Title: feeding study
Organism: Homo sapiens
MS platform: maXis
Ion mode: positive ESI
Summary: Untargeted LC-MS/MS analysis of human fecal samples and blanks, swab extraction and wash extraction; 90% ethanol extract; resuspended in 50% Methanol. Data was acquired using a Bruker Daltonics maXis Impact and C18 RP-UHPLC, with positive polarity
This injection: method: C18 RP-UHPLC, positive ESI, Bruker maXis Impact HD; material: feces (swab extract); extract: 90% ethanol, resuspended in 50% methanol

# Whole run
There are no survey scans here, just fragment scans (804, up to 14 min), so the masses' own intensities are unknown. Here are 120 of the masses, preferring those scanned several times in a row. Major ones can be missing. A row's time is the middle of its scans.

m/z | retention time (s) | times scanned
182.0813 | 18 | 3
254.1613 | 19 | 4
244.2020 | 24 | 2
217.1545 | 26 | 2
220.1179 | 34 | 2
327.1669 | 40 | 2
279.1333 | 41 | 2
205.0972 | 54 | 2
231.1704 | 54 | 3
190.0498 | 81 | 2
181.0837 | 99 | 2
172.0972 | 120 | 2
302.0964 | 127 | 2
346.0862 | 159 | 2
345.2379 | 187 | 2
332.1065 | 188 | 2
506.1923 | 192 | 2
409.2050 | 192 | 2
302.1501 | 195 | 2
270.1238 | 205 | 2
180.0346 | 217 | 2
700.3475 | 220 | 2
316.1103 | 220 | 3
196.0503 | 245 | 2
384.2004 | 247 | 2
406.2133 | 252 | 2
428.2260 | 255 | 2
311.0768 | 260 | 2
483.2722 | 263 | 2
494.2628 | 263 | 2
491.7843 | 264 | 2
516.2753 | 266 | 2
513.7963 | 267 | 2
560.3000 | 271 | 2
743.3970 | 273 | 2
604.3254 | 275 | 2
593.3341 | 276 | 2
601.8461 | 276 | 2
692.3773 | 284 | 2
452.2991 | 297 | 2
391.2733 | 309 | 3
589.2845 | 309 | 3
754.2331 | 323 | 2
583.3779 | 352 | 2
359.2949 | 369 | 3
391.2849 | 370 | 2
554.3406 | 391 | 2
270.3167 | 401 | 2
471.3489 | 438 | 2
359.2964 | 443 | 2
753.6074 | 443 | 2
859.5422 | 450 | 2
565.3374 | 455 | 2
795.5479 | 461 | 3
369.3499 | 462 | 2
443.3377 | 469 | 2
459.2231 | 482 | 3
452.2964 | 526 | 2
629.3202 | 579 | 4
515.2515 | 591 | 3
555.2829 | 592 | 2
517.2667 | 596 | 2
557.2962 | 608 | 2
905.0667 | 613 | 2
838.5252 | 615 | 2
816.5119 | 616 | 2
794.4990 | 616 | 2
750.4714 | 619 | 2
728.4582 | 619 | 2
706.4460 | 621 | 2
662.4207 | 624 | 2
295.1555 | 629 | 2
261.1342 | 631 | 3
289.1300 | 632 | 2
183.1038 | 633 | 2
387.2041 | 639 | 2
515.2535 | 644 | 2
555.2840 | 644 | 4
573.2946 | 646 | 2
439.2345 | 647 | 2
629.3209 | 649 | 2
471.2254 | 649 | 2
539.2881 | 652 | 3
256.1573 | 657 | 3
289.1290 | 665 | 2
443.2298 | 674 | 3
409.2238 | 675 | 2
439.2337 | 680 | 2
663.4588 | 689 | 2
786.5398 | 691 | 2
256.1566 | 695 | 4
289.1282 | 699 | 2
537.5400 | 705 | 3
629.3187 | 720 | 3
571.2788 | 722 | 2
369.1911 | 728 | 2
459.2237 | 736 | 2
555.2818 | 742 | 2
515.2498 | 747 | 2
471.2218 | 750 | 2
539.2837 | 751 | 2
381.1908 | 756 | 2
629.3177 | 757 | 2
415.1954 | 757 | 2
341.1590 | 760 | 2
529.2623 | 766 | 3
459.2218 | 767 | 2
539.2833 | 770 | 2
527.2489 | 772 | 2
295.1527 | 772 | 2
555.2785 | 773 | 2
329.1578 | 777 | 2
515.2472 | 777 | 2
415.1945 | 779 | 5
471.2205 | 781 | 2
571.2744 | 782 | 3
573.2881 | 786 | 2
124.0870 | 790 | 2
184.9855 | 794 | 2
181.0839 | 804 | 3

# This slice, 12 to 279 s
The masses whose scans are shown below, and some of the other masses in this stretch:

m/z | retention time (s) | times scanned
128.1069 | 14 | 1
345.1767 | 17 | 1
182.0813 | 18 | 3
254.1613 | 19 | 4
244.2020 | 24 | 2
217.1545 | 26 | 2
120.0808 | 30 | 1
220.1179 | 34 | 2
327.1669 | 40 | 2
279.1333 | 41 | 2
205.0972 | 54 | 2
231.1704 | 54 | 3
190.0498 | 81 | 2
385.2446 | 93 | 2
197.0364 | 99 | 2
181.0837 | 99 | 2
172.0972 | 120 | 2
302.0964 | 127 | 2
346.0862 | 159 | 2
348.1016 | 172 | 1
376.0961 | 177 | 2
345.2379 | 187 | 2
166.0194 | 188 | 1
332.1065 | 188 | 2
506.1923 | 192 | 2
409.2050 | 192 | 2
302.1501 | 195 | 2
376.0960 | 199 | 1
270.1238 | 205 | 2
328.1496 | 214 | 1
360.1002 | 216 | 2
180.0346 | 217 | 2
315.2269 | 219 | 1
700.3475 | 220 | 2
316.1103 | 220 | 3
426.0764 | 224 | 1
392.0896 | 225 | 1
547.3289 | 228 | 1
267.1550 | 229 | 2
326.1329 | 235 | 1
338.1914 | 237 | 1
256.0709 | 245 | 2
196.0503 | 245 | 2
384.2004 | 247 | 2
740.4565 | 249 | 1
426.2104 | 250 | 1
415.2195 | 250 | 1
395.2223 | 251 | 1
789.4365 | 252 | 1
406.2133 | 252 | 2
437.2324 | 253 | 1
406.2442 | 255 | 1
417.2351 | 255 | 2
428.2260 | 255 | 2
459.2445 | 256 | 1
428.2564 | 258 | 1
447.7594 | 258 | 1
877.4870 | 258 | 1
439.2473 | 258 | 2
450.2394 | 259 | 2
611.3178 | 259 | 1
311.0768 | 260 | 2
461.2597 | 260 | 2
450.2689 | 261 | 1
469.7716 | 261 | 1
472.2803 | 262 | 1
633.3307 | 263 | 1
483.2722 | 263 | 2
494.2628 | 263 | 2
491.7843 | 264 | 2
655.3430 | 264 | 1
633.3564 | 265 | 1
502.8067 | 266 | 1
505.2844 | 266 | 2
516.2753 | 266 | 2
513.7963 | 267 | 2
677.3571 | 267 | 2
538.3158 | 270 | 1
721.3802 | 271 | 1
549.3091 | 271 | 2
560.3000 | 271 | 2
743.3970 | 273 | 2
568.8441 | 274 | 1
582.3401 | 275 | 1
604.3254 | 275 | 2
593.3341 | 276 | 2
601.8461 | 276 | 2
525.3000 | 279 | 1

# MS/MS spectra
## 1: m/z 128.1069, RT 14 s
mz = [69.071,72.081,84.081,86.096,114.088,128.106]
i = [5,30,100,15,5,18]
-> Likely formula C7H13NO ([M+H]+, ion C7H14NO+).
Peaks:
  m/z 128.106 precursor
  m/z 86.096 C5H12N+ (C2H2O lost)
  m/z 84.081 C5H10N+ (C2H4O lost)
  m/z 72.081 C4H10N+ (C3H4O lost)
  m/z 69.071 C5H9+ (C2H5NO lost)
Chance of each structure for C7H13NO [M+H]+:
  1-(pyrrolidin-1-yl)propan-2-one, CC(=O)CN1CCCC1: 22%
  Nortropine, OC1CC2CCC(C1)N2: 4%
  not listed: 74%

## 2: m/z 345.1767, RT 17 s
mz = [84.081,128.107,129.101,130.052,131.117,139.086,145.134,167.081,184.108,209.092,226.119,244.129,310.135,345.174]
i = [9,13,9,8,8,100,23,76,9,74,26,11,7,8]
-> Ion formula probably C14H25N4O6+.
Peaks:
  m/z 345.174 precursor
  m/z 244.129 C10H18N3O4+
  m/z 226.119 C10H16N3O3+
  m/z 184.108 C8H14N3O2+
  m/z 167.081 C8H11N2O2+
  m/z 145.134 C7H17N2O+
  m/z 139.086 C7H11N2O+
  m/z 131.117 C6H15N2O+
  m/z 128.107 C7H14NO+
  m/z 84.081 C5H10N+

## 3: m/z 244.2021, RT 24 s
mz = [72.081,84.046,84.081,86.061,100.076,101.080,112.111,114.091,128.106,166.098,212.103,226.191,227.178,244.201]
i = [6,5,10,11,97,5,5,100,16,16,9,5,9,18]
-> Ion formula C12H26N3O2+; adduct and structure open.
Peaks:
  m/z 244.201 precursor
  m/z 227.178 C12H23N2O2+ (NH3 lost)
  m/z 226.191 C12H24N3O+ (H2O lost)
  m/z 128.106 C7H14NO+
  m/z 114.091 C6H12NO+
  m/z 100.076 C5H10NO+
  m/z 86.061 C4H8NO+
  m/z 84.081 C5H10N+
  m/z 72.081 C4H10N+

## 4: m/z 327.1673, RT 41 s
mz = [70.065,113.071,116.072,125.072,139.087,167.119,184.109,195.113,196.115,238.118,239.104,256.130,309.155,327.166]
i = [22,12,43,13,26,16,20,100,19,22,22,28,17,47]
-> Likely formula C14H22N4O5 ([M+H]+, ion C14H23N4O5+).
Peaks:
  m/z 327.166 precursor
  m/z 309.155 C14H21N4O4+ (H2O lost)
  m/z 256.130 C11H18N3O4+ (C3H5NO lost)
  m/z 239.104 C11H15N2O4+ (C3H8N2O lost)
  m/z 238.118 C11H16N3O3+ (C3H7NO2 lost)
  m/z 195.113 C10H15N2O2+
  m/z 184.109 C8H14N3O2+
  m/z 167.119 C9H15N2O+
  m/z 139.087 C7H11N2O+
  m/z 125.072 C6H9N2O+
  m/z 116.072 C5H10NO2+
  m/z 113.071 C5H9N2O+
  m/z 70.065 C4H8N+
Chance of each structure for C14H22N4O5 [M+H]+:
  Pro-Asn-Pro, NC(=O)CC(NC(=O)C1CCCN1)C(=O)N1CCCC1C(=O)O: 5%
  Asn-Pro-Pro, NC(=O)CC(N)C(=O)N1CCCC1C(=O)N1CCCC1C(=O)O: 5%
  not listed: 90%

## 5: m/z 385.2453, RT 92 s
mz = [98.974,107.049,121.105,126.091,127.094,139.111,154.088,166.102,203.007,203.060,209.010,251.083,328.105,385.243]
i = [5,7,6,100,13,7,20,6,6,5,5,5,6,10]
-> Ion formula probably C18H33N4O5+.
Peaks:
  m/z 385.243 precursor
  m/z 139.111 C9H15O+
  m/z 126.091 C7H12NO+
  m/z 107.049 C7H7O+

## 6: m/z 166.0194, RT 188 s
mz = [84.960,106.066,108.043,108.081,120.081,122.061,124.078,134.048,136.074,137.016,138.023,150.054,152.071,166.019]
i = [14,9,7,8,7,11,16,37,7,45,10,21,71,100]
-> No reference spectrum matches. Formula: undetermined. Precursor loses CO to 138.023.

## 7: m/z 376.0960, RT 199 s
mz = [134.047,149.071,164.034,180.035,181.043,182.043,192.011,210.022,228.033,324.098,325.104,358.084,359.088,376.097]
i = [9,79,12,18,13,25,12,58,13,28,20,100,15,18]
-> [M+H]+ of C17H17N3O5S; best candidate, uncertain: COc1ccc2nc(S(=O)Cc3ncc(C(=O)O)c(OC)c3C)[nH]c2c1.
Peaks:
  m/z 376.097 precursor
  m/z 358.084 C17H16N3O4S+ (H2O lost)
  m/z 324.098 C17H14N3O4+
  m/z 228.033 C9H10NO4S+
  m/z 210.022 C9H8NO3S+
  m/z 192.011 C9H6NO2S+
  m/z 181.043 C8H9N2OS+
  m/z 164.034 C8H6NO3+
  m/z 149.071 C8H9N2O+
Chance of each structure for C17H17N3O5S [M+H]+:
  COc1ccc2nc(S(=O)Cc3ncc(C(=O)O)c(OC)c3C)[nH]c2c1: 53%
  not listed: 47%

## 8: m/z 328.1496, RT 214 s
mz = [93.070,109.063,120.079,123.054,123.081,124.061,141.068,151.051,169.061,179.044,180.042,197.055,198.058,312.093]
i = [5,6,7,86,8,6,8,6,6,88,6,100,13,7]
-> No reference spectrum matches. Candidate ion formulas, none certain: C14H22N3O6+ 0.10. Small ions: 93.070 C7H9+.

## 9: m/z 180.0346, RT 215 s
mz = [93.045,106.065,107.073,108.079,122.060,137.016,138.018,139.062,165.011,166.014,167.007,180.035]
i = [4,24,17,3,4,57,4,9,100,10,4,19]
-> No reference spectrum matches. Formula: undetermined.

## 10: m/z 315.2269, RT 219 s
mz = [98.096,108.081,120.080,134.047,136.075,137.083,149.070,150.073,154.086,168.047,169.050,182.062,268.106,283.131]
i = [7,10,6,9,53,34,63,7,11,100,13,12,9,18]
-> Ion formula probably C16H31N2O4+. A better scan would help confirm this.
Peaks:
  m/z 154.086 C8H12NO2+
  m/z 149.070 C8H9N2O+
  m/z 136.075 C8H10NO+
  m/z 120.080 C8H10N+
  m/z 108.081 C7H10N+
  m/z 98.096 C6H12N+

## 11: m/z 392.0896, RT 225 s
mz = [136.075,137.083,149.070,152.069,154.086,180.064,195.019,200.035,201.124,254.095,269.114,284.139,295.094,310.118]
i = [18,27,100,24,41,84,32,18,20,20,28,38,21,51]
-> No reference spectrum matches. Candidate ion formulas, none certain: C15H17F3N3O4S+ 0.59. If right, neutral C15H16F3N3O4S, [M+H]+. If C15H17F3N3O4S+: fragments: 284.139 C14H17F3N3+, 201.124 C9H17N2O3+, 152.069 C6H9F3N+, 149.070 C8H9N2O+, 136.075 C8H10NO+.

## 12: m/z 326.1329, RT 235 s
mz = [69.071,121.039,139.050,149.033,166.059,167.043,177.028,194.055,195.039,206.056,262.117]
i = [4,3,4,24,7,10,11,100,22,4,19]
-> Likely formula C14H19N3O6 ([M+H]+, ion C14H20N3O6+). Likely class: Carboxylic acids and derivatives.
Peaks:
  m/z 206.056 C9H8N3O3+
  m/z 195.039 C8H7N2O4+
  m/z 194.055 C8H8N3O3+
  m/z 177.028 C8H5N2O3+
  m/z 149.033 C7H5N2O2+

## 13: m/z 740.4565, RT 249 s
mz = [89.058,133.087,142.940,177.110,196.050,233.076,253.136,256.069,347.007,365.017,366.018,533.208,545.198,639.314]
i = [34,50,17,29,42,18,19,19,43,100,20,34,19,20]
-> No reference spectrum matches. Formula: undetermined.

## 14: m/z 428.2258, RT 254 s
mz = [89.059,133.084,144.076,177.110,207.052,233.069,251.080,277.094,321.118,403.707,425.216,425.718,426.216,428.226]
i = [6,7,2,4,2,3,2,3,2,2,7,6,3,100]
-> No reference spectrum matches. Formula: undetermined. Small ions: 144.076 C5H10N3O2+, 89.059 C4H9O2+.

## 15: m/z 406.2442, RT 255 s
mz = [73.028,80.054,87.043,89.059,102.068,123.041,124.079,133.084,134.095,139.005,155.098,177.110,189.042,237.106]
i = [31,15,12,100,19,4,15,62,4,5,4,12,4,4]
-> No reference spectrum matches. Formula: undetermined. Small ions: 89.059 C4H9O2+, 87.043 C4H7O2+, 73.028 C3H5O2+.

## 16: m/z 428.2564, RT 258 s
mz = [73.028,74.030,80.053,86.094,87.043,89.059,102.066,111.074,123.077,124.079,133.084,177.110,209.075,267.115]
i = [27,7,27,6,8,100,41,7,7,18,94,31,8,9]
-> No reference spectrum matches. Formula: undetermined. Small ions: 89.059 C4H9O2+, 87.043 C4H7O2+, 73.028 C3H5O2+.

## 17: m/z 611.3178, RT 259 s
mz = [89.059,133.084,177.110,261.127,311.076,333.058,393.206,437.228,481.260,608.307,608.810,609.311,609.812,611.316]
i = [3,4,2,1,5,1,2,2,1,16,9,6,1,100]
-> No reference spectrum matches. Formula: undetermined. Small ions: 89.059 C4H9O2+.

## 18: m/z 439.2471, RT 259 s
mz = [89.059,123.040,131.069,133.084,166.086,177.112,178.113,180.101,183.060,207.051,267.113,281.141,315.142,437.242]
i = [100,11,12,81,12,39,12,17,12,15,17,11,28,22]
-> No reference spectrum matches. Formula: undetermined. Small ions: 89.059 C4H9O2+.

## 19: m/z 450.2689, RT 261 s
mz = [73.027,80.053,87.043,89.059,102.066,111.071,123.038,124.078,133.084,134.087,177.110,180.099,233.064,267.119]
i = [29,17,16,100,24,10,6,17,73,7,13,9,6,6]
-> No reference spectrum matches. Formula: undetermined. Small ions: 89.059 C4H9O2+, 87.043 C4H7O2+, 73.027 C3H5O2+.

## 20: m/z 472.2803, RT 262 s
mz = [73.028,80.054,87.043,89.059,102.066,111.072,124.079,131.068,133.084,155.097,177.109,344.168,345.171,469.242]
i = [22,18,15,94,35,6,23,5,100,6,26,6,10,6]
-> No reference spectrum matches. Formula: undetermined. Small ions: 89.059 C4H9O2+, 87.043 C4H7O2+, 73.028 C3H5O2+.

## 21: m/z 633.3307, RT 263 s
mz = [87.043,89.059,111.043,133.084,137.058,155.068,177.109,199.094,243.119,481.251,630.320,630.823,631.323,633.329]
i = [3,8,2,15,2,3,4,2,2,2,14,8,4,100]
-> Ion formula probably C33H46N4NaO7+. This ion alone may not settle the call.
Peaks:
  m/z 155.068 C6H12NaO3+
  m/z 111.043 C4H8NaO2+

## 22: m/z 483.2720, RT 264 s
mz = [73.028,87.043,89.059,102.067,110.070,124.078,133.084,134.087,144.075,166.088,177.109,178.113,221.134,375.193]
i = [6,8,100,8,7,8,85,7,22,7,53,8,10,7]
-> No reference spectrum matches. Formula: undetermined. Small ions: 89.059 C4H9O2+, 87.043 C4H7O2+, 73.028 C3H5O2+.

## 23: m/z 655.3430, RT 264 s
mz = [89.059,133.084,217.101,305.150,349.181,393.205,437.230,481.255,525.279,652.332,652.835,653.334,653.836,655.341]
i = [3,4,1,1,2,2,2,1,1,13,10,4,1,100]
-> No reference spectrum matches. Formula: undetermined. Small ions: 89.059 C4H9O2+.

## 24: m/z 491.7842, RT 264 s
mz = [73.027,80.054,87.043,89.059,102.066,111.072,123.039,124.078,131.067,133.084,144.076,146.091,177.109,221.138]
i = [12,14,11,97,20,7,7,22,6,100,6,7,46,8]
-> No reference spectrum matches. Formula: undetermined. Small ions: 144.076 C5H10N3O2+, 89.059 C4H9O2+, 87.043 C4H7O2+, 73.027 C3H5O2+.

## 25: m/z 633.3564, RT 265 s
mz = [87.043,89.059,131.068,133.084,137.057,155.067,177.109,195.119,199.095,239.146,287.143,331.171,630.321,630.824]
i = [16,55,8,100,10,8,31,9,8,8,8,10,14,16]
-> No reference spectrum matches. Formula: undetermined. Small ions: 89.059 C4H9O2+, 87.043 C4H7O2+.

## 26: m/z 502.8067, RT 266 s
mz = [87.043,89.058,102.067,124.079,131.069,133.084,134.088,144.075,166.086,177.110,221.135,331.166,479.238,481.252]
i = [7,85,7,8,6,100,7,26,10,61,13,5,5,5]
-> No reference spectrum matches. Formula: undetermined. Small ions: 89.058 C4H9O2+, 87.043 C4H7O2+.

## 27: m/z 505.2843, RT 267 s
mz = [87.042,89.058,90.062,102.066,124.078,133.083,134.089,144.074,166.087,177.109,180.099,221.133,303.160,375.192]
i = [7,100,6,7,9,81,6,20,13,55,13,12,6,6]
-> Ion formula C21H45O13+; adduct and structure open. A better scan would help confirm this. Much of the strong signal is not assigned to this ion.

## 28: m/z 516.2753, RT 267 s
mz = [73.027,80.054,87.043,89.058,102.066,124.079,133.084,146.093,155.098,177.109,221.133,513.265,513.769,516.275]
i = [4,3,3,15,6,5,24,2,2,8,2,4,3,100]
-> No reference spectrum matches. Formula: undetermined. Small ions: 89.058 C4H9O2+, 87.043 C4H7O2+, 73.027 C3H5O2+.

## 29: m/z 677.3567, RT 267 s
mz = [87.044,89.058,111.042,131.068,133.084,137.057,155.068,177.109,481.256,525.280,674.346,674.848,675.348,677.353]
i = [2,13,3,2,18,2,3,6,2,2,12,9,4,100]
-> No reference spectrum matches. Formula: undetermined. Small ions: 89.058 C4H9O2+, 87.044 C4H7O2+.

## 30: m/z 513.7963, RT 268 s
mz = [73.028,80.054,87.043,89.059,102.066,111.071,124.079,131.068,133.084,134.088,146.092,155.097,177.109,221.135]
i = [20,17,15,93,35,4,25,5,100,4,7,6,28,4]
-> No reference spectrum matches. Formula: undetermined. Small ions: 146.092 C5H12N3O2+, 89.059 C4H9O2+, 87.043 C4H7O2+, 73.028 C3H5O2+.

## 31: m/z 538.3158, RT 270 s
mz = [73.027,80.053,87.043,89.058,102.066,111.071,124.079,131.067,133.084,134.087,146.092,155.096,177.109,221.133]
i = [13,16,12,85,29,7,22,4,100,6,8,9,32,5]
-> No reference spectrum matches. Formula: undetermined. Small ions: 146.092 C5H12N3O2+, 89.058 C4H9O2+, 87.043 C4H7O2+, 73.027 C3H5O2+.

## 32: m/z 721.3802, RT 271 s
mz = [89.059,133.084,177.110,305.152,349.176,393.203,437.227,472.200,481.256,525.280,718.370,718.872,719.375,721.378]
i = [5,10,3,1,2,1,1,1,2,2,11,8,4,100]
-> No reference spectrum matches. Formula: undetermined. Small ions: 89.059 C4H9O2+.

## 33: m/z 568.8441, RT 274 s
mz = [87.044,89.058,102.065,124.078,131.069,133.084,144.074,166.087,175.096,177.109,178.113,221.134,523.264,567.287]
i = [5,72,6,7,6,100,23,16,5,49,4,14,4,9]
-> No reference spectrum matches. Formula: undetermined. Small ions: 102.065 C3H8N3O+, 89.058 C4H9O2+, 87.044 C4H7O2+.

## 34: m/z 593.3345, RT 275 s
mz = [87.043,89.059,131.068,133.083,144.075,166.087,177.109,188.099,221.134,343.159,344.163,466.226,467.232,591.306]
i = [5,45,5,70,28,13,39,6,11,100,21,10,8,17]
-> Likely formula C33H44N4O6 ([M+H]+, ion C33H45N4O6+). Likely class: Tetrapyrroles and derivatives. A better scan would help confirm this.
Peaks:
  m/z 343.159 C14H23N4O6+
  m/z 221.134 C17H17+
  m/z 166.087 C9H12NO2+
Chance of each structure for C33H44N4O6 [M+H]+:
  CCC1=C(C)C(=O)NC1CC1=NC(=Cc2[nH]c(CC3NC(=O)C(CC)C3C)c(C)c2CCC(=O)O)C(CCC(=O)O)=C1C (in silico): 10%
  CCC=C(C)C(Cc1[nH]c(C=C2N=C(CC3NC(=O)C(C)=C3CC)C(C)=C2CCC(=O)O)c(CCC(=O)O)c1C)NC=O: 3%
  not listed: 87%

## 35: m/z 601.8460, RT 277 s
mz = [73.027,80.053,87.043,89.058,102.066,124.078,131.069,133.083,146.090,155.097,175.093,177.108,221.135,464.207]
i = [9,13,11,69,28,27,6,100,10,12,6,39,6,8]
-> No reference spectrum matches. Formula: undetermined. Small ions: 87.043 C4H7O2+, 73.027 C3H5O2+.

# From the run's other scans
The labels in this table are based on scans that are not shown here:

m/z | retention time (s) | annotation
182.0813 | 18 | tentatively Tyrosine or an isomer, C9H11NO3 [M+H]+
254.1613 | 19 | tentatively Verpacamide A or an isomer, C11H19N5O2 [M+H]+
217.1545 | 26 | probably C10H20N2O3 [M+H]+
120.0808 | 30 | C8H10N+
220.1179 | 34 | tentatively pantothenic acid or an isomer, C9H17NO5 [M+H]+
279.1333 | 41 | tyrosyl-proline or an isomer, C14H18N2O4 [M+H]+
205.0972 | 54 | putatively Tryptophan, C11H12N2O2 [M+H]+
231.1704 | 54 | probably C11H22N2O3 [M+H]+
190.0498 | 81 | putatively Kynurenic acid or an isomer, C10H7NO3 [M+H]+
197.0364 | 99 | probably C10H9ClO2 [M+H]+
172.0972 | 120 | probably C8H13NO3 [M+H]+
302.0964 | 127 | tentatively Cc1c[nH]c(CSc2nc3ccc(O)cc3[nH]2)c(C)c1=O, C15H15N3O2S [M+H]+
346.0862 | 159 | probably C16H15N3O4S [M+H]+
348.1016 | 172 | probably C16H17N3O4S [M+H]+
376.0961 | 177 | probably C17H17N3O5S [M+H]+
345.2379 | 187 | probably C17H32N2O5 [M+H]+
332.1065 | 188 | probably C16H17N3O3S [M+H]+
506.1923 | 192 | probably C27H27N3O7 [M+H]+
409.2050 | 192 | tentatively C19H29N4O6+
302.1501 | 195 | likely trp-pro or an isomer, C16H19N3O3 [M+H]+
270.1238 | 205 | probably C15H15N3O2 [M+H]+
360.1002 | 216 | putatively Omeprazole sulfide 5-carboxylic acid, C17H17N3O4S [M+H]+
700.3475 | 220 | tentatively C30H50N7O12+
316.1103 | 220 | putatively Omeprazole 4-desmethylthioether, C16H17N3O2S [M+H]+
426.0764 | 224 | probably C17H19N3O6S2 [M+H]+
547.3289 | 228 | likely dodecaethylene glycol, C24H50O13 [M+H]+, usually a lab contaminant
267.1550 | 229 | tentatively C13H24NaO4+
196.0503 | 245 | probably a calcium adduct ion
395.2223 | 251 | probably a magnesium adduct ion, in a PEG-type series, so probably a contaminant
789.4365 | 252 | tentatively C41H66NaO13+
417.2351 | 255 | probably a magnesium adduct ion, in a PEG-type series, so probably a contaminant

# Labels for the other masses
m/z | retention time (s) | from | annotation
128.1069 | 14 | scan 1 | probably C7H13NO [M+H]+
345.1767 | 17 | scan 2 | tentatively C14H25N4O6+
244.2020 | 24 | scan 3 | C12H26N3O2+
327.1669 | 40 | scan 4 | probably C14H22N4O5 [M+H]+
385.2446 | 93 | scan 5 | tentatively C18H33N4O5+
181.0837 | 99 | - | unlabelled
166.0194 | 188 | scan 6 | unlabelled
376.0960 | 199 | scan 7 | tentatively COc1ccc2nc(S(=O)Cc3ncc(C(=O)O)c(OC)c3C)[nH]c2c1, C17H17N3O5S [M+H]+
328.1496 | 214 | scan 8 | unlabelled
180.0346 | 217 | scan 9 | unlabelled
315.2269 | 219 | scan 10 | tentatively C16H31N2O4+
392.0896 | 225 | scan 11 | unlabelled
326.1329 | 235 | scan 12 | probably C14H19N3O6 [M+H]+
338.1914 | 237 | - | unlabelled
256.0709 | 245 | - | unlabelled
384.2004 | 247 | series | probably a PEG-type polymer or detergent, in a series with steps of C2H4O
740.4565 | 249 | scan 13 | unlabelled
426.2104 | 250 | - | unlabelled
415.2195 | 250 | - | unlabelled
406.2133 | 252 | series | probably a PEG-type polymer or detergent, in a series with steps of C2H4O
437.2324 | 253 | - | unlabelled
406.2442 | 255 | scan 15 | unlabelled
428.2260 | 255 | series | probably a PEG-type polymer or detergent, in a series with steps of C2H4O
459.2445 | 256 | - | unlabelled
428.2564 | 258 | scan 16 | unlabelled
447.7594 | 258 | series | probably a PEG-type polymer or detergent, in a series with steps of C2H4O
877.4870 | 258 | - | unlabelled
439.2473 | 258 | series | probably a PEG-type polymer or detergent, in a series with steps of C2H4O
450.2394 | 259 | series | probably a PEG-type polymer or detergent, in a series with steps of C2H4O
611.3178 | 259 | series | probably a PEG-type polymer or detergent, in a series with steps of C2H4O
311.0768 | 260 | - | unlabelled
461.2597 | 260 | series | probably a PEG-type polymer or detergent, in a series with steps of C2H4O
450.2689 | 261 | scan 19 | unlabelled
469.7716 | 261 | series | probably a PEG-type polymer or detergent, in a series with steps of C2H4O
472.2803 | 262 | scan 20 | unlabelled
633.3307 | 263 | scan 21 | tentatively C33H46N4NaO7+
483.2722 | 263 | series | probably a PEG-type polymer or detergent, in a series with steps of C2H4O
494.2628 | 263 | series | probably a PEG-type polymer or detergent, in a series with steps of C2H4O
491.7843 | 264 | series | probably a PEG-type polymer or detergent, in a series with steps of C2H4O
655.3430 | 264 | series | probably a PEG-type polymer or detergent, in a series with steps of C2H4O
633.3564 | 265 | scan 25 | unlabelled
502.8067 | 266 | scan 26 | unlabelled
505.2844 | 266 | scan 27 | probably C21H45O13+ (the spectrum may be mixed), in a PEG-type series, so probably a contaminant
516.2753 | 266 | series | probably a PEG-type polymer or detergent, in a series with steps of C2H4O
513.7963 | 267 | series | probably a PEG-type polymer or detergent, in a series with steps of C2H4O
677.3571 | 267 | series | probably a PEG-type polymer or detergent, in a series with steps of C2H4O
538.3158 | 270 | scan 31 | unlabelled
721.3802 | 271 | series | probably a PEG-type polymer or detergent, in a series with steps of C2H4O
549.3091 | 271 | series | probably a PEG-type polymer or detergent, in a series with steps of C2H4O
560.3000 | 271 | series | probably a PEG-type polymer or detergent, in a series with steps of C2H4O
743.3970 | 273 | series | probably a PEG-type polymer or detergent, in a series with steps of C2H4O
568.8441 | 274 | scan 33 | unlabelled
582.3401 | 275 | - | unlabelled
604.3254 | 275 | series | probably a PEG-type polymer or detergent, in a series with steps of C2H4O
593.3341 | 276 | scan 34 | probably C33H44N4O6 [M+H]+
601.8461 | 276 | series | probably a PEG-type polymer or detergent, in a series with steps of C2H4O
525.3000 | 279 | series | probably a PEG-type polymer or detergent, in a series with steps of C2H4O